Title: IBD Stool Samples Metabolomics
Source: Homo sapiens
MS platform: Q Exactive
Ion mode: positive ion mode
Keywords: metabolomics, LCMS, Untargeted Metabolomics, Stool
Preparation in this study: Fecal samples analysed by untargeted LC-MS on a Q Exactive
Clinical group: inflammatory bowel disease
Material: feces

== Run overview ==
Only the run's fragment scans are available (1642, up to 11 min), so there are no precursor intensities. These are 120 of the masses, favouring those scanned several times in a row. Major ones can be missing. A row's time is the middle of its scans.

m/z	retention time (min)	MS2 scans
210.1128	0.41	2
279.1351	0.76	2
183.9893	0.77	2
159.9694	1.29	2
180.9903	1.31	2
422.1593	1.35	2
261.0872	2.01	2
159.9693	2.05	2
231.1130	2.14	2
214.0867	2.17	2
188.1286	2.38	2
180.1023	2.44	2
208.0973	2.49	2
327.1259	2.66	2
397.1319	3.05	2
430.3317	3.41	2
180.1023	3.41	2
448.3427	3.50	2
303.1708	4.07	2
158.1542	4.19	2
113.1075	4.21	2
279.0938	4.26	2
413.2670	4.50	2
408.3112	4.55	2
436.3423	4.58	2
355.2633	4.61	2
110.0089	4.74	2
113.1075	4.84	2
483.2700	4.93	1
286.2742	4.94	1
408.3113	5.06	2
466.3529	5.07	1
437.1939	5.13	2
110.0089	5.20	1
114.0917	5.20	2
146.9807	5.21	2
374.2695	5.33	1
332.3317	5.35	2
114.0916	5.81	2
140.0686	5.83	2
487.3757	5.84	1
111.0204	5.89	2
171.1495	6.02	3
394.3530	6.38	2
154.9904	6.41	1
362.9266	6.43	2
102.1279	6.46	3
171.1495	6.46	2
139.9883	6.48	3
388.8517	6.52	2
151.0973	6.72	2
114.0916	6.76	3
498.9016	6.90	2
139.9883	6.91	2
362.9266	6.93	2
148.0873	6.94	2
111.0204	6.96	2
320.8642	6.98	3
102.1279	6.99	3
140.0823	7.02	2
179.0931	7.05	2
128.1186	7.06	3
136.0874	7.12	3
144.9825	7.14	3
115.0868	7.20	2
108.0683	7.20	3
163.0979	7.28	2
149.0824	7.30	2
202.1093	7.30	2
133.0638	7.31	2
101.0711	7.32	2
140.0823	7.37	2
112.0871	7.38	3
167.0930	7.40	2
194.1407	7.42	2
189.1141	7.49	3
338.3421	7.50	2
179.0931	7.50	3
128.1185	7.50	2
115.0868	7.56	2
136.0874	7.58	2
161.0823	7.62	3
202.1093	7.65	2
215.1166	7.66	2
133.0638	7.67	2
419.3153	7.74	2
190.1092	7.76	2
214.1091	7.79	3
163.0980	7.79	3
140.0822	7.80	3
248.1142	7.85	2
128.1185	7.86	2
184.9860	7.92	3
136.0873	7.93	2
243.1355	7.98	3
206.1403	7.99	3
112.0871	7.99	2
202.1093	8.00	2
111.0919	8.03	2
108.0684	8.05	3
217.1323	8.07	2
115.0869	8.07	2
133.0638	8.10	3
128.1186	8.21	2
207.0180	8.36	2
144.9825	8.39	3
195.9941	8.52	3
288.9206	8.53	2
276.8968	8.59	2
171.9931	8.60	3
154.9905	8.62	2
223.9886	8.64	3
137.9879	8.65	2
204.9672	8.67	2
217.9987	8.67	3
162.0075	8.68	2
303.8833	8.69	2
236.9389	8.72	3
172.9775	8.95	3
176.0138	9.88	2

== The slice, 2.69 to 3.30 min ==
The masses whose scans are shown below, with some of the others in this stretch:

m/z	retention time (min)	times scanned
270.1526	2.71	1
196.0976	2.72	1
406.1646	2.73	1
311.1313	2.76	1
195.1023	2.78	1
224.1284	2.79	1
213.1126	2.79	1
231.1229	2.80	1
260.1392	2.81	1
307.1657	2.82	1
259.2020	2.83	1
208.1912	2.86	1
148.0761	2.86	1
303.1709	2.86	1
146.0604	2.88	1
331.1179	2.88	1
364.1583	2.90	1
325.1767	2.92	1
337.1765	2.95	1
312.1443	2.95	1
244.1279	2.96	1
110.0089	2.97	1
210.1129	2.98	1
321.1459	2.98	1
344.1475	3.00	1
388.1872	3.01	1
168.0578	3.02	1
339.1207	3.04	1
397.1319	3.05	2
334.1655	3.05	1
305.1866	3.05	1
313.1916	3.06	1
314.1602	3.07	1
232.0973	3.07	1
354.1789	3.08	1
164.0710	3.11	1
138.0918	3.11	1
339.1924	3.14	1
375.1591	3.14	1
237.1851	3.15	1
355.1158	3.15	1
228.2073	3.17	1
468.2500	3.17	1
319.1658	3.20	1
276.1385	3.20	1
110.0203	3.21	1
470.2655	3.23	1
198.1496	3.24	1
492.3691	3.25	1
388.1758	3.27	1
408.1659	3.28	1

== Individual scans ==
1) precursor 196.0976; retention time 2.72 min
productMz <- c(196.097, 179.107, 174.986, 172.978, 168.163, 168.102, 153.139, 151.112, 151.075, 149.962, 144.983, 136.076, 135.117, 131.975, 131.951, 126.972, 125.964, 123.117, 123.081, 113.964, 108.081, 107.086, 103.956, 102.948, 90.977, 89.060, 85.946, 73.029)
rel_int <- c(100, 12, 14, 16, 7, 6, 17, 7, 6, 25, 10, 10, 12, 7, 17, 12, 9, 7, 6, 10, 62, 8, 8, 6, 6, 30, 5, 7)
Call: C10H14NO3+; most likely C10H13NO3 as [M+H]+. No structure assigned.

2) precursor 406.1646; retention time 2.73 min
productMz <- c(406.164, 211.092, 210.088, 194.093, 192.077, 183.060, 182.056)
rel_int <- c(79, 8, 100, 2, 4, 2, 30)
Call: Best ion formula, uncertain: C19H25ClN5O3+.
Annotated peaks:
- 182.056 = C7H8N3O3+
- 210.088 = C9H12N3O3+
- 406.164 = precursor

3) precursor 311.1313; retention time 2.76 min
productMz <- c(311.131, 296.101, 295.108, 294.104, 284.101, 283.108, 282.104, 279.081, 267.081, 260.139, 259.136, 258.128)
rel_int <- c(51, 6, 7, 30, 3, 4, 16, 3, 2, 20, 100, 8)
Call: [M+H]+ of C19H19ClN2, probably Desloratadine, Clc1ccc2c(c1)CCc1cccnc1C2=C1CCNCC1.
Annotated peaks:
- 259.136 = C19H17N+•
- 282.104 = C18H17ClN+ (CH3N lost)
- 294.104 = C19H17ClN+ (NH3 lost)
- 311.131 = precursor
Structure candidates for C19H19ClN2 [M+H]+, most likely first:
- Desloratadine, Clc1ccc2c(c1)CCc1cccnc1C2=C1CCNCC1: 82%
- Clc1ccc2c(c1)CCc1ccncc1C2=C1CCNCC1: 4%
- not listed: 14%

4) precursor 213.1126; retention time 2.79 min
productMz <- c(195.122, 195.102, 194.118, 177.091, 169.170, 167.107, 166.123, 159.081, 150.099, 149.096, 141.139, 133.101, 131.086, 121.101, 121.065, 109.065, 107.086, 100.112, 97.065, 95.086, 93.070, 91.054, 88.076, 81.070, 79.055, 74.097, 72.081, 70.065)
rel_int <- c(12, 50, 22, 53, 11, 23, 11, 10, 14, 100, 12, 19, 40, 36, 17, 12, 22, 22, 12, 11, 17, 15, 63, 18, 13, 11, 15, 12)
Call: Losses from the precursor: H2O to 195.102, 2 H2O to 177.091, CH2O2 to 167.107, CH2O2 + H2O to 149.096. By mass alone: 167.107 C10H15O2+, 149.096 C10H13O+, 133.101 C10H13+, 121.101 C9H13+, 121.065 C8H9O+, 109.065 C7H9O+, 107.086 C8H11+, 97.065 C6H9O+, 95.086 C7H11+, 93.070 C7H9+, 91.054 C7H7+, 88.076 C4H10NO+, 81.070 C6H9+, 79.055 C6H7+, 74.097 C4H12N+, 72.081 C4H10N+, 70.065 C4H8N+. Possible markers: 91.054 (benzyl or tropylium).

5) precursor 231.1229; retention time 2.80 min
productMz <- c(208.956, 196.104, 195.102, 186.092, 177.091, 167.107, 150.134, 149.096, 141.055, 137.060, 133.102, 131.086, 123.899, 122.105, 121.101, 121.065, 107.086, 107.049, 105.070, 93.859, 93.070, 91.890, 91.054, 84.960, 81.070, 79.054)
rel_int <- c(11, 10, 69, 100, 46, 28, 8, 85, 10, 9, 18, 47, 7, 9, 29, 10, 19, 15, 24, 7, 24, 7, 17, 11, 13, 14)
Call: C11H19O5+; most likely C11H18O5 as [M+H]+. No structure assigned.
Annotated peaks:
- 79.054 = C6H7+
- 81.070 = C6H9+
- 91.054 = C7H7+
- 93.070 = C7H9+
- 105.070 = C8H9+
- 107.049 = C7H7O+
- 107.086 = C8H11+
- 121.065 = C8H9O+
- 121.101 = C9H13+
- 131.086 = C10H11+
- 133.102 = C10H13+
- 137.060 = C8H9O2+
- 141.055 = C7H9O3+ (C4H10O2 lost)
- 149.096 = C10H13O+
- 167.107 = C10H15O2+ (CH2O2 + H2O lost)
- 177.091 = C11H13O2+ (3 H2O lost)
- 195.102 = C11H15O3+ (2 H2O lost)

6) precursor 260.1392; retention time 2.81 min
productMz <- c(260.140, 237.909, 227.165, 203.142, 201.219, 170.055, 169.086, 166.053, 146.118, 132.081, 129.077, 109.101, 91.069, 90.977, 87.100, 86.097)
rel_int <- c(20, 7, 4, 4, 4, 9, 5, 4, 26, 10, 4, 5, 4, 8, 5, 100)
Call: By mass alone: 132.081 C9H10N+, 86.097 C5H12N+. Possible markers: 86.097 (leucine or isoleucine immonium). Candidate ion formulas, none certain: C14H18N3O2+, score 0.25.

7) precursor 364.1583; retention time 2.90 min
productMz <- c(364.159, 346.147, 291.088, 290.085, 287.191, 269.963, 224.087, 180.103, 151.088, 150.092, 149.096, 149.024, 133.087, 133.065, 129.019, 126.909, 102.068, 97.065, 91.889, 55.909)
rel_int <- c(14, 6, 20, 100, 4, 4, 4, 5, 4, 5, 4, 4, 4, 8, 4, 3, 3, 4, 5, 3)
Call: Best ion formula, uncertain: C19H26NO4S+. A better scan would help confirm this.
Annotated peaks:
- 129.019 = C5H5O4+
- 133.065 = C9H9O+
- 150.092 = C9H12NO+
- 180.103 = C10H14NO2+
- 290.085 = C15H16NO3S+ (C4H10O lost)
- 346.147 = C19H24NO3S+ (H2O lost)
- 364.159 = precursor
Structure candidates for C19H25NO4S [M+H]+, most likely first:
- CC1(C)C2CCC1(CS(=O)(=O)NC1c3ccccc3CC1O)C(=O)C2: 16%
- not listed: 84%

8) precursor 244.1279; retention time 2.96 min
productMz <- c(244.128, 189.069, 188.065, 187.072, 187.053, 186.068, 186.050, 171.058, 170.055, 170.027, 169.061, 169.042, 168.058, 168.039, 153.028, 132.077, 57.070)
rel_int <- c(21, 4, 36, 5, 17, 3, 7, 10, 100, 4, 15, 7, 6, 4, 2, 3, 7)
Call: Best ion formula, uncertain: C13H21ClNO+. The selected precursor is its M+2 isotope peak.

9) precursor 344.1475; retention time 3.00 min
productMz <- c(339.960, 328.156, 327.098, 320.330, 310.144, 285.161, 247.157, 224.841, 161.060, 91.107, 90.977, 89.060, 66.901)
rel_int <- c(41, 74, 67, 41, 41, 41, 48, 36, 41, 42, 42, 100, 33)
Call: Best ion formula, uncertain: C14H27KNO6+. Another ion of the same compound would help confirm this. Some main peaks are unassigned, so the spectrum may be mixed.

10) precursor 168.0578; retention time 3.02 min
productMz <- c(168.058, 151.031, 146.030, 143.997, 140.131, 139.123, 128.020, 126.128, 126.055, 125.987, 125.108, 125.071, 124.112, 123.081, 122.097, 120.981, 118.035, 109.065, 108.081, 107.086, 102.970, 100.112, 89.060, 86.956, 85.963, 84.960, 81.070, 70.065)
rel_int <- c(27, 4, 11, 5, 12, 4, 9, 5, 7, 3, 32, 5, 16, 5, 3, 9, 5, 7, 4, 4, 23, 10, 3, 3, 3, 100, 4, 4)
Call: Ion formula C9H11ClN+; adduct and structure open. A better scan would help confirm this. Some main peaks are unassigned, so the spectrum may be mixed.

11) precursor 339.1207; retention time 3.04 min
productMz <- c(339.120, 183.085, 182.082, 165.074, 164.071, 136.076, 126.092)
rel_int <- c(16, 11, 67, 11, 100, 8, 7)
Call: Ion formula C18H20NaO5+; adduct and structure open. Another ion of the same compound would help confirm this. Some main peaks are unassigned, so the spectrum may be mixed.

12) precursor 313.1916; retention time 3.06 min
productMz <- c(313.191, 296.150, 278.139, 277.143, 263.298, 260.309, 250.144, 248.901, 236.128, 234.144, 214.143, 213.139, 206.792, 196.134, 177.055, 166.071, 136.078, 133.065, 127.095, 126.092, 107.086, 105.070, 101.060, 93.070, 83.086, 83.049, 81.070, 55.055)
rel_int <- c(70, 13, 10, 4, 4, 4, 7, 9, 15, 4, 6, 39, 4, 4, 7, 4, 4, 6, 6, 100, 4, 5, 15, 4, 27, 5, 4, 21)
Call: Best ion formula, uncertain: C19H25N2O2+.
Annotated peaks:
- 55.055 = C4H7+
- 81.070 = C6H9+
- 83.049 = C5H7O+
- 83.086 = C6H11+
- 93.070 = C7H9+
- 101.060 = C5H9O2+
- 105.070 = C8H9+
- 126.092 = C7H12NO+
- 133.065 = C9H9O+
- 196.134 = C11H18NO2+
- 213.139 = C14H17N2+
- 313.191 = precursor

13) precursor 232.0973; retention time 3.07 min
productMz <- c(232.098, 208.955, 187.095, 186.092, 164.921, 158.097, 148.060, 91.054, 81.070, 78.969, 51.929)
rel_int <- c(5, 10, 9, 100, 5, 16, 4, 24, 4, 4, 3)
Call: C13H14NO3+; most likely C13H13NO3 as [M+H]+. No structure assigned.
Annotated peaks:
- 91.054 = C7H7+
- 158.097 = C11H12N+ (C2H2O3 lost)
- 186.092 = C12H12NO+ (CH2O2 lost)
- 232.098 = precursor

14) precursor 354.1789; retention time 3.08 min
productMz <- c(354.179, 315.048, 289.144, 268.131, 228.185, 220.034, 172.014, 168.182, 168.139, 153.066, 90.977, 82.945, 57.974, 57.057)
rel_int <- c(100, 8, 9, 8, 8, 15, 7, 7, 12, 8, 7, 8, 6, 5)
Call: Ion formula C18H25N3NaO3+; adduct and structure open. Another ion of the same compound would help confirm this.

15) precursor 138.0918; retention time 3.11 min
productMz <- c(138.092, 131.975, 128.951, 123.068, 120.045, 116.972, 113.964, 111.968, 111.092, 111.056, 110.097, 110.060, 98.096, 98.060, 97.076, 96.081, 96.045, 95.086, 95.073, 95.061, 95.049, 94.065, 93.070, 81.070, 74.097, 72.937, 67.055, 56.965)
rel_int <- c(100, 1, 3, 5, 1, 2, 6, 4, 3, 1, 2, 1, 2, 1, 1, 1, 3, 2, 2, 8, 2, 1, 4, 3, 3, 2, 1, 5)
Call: Best ion formula, uncertain: C8H12NO+. Possibly formed in the source.

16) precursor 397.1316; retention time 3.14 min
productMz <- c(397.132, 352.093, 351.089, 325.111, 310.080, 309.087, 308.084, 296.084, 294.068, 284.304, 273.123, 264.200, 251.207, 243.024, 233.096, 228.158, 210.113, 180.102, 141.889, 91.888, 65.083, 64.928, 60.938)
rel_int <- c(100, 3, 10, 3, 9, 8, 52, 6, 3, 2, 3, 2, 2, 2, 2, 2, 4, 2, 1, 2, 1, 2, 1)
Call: Losses from the precursor: C2H6O to 351.089. Candidate ion formulas, none certain: C22H22ClN2O3+, score 0.12.

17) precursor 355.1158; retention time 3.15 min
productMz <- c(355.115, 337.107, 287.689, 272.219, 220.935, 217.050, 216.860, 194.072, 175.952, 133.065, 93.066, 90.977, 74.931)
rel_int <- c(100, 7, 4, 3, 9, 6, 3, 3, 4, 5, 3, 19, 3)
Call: Best ion formula, uncertain: C18H20NaO6+. Another ion of the same compound would help confirm this.

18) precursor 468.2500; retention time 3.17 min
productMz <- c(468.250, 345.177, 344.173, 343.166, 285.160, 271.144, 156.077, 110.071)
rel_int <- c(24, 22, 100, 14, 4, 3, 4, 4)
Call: Best ion formula, uncertain: C26H34N3O5+. A better scan would help confirm this.
Annotated peaks:
- 156.077 = C6H10N3O2+
- 285.160 = C17H21N2O2+
- 343.166 = C19H23N2O4+
- 344.173 = C19H24N2O4+•
- 468.250 = precursor

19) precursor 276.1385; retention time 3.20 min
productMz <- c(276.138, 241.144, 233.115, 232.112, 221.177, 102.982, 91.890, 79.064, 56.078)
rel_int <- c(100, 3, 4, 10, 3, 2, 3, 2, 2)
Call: Best ion formula, uncertain: C19H18NO+. A better scan would help confirm this.

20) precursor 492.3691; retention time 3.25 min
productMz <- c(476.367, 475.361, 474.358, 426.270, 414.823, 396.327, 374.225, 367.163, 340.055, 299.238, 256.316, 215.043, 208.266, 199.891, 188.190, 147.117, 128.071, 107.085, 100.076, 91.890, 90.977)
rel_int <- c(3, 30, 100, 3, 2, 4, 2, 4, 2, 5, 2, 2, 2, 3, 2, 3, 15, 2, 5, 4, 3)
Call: C29H50NO5+; most likely C29H49NO5 as [M+H]+. No structure assigned. Likely class: Steroids and steroid derivatives.
Annotated peaks:
- 100.076 = C5H10NO+
- 128.071 = C6H10NO2+
- 299.238 = C21H31O+
- 474.358 = C29H48NO4+ (H2O lost)

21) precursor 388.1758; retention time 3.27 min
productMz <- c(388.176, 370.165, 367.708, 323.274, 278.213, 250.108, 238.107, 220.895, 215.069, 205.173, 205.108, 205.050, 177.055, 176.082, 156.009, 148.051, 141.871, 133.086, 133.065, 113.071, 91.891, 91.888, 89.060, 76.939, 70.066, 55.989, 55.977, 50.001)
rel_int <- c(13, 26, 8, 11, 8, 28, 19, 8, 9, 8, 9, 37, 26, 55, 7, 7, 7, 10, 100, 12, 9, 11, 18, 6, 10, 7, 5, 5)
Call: C21H26NO6+; most likely C21H25NO6 as [M+H]+. No structure assigned.
Annotated peaks:
- 70.066 = C4H8N+
- 133.065 = C9H9O+
- 177.055 = C10H9O3+
- 205.050 = C11H9O4+
- 205.108 = C9H17O5+
- 238.107 = C12H16NO4+
- 250.108 = C13H16NO4+
- 370.165 = C21H24NO5+ (H2O lost)
- 388.176 = precursor

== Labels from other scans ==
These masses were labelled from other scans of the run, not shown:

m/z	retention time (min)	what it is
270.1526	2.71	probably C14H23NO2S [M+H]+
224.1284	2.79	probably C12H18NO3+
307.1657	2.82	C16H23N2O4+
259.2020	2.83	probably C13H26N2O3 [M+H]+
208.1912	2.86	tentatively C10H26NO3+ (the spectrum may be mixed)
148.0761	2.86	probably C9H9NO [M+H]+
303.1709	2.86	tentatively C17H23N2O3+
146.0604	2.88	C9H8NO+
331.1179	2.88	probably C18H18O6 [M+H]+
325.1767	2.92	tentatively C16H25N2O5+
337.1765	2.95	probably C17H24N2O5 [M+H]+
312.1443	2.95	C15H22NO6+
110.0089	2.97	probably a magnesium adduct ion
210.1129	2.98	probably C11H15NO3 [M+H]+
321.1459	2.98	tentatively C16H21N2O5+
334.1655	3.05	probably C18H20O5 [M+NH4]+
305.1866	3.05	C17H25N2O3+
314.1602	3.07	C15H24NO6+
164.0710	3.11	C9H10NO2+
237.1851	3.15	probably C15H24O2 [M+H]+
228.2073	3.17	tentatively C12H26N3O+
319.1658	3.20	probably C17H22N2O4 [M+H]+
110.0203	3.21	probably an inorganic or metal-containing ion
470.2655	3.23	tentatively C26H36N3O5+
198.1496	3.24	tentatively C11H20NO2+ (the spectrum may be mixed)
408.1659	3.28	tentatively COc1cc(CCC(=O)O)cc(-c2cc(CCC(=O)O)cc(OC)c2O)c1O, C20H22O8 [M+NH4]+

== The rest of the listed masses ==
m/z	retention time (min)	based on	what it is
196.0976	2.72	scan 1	probably C10H13NO3 [M+H]+
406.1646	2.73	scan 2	tentatively C19H25ClN5O3+
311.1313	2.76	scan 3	likely Desloratadine, C19H19ClN2 [M+H]+
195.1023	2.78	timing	probably [M+H-2H2O]+ of the molecule that gives 231.1229 (C11H18O5)
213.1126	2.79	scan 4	unknown
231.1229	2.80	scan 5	probably C11H18O5 [M+H]+
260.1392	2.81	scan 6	unknown
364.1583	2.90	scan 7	tentatively C19H26NO4S+
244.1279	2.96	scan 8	perhaps an isotope peak of C13H21ClNO+
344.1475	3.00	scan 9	tentatively C14H27KNO6+ (the spectrum may be mixed)
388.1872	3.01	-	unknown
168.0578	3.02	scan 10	probably C9H11ClN+ (the spectrum may be mixed)
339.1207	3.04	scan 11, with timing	probably [M+Na]+ of the molecule that gives 334.1655 (C18H20O5)
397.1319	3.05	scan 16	unknown
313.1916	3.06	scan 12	tentatively C19H25N2O2+
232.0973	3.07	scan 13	probably C13H13NO3 [M+H]+
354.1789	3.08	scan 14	probably C18H25N3NaO3+
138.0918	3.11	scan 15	tentatively C8H12NO+
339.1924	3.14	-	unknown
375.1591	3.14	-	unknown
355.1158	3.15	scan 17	tentatively C18H20NaO6+
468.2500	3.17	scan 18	tentatively C26H34N3O5+
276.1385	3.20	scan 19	tentatively C19H18NO+
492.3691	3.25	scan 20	probably C29H49NO5 [M+H]+
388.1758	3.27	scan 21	probably C21H25NO6 [M+H]+

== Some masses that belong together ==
- At 2.80 min, 2 masses probably come from one molecule, C11H18O5: 231.1229 [M+H]+ and 195.1023 [M+H-2H2O]+.
- At 3.05 min, 2 masses probably come from one molecule, C18H20O5: 334.1655 [M+NH4]+ and 339.1207 [M+Na]+.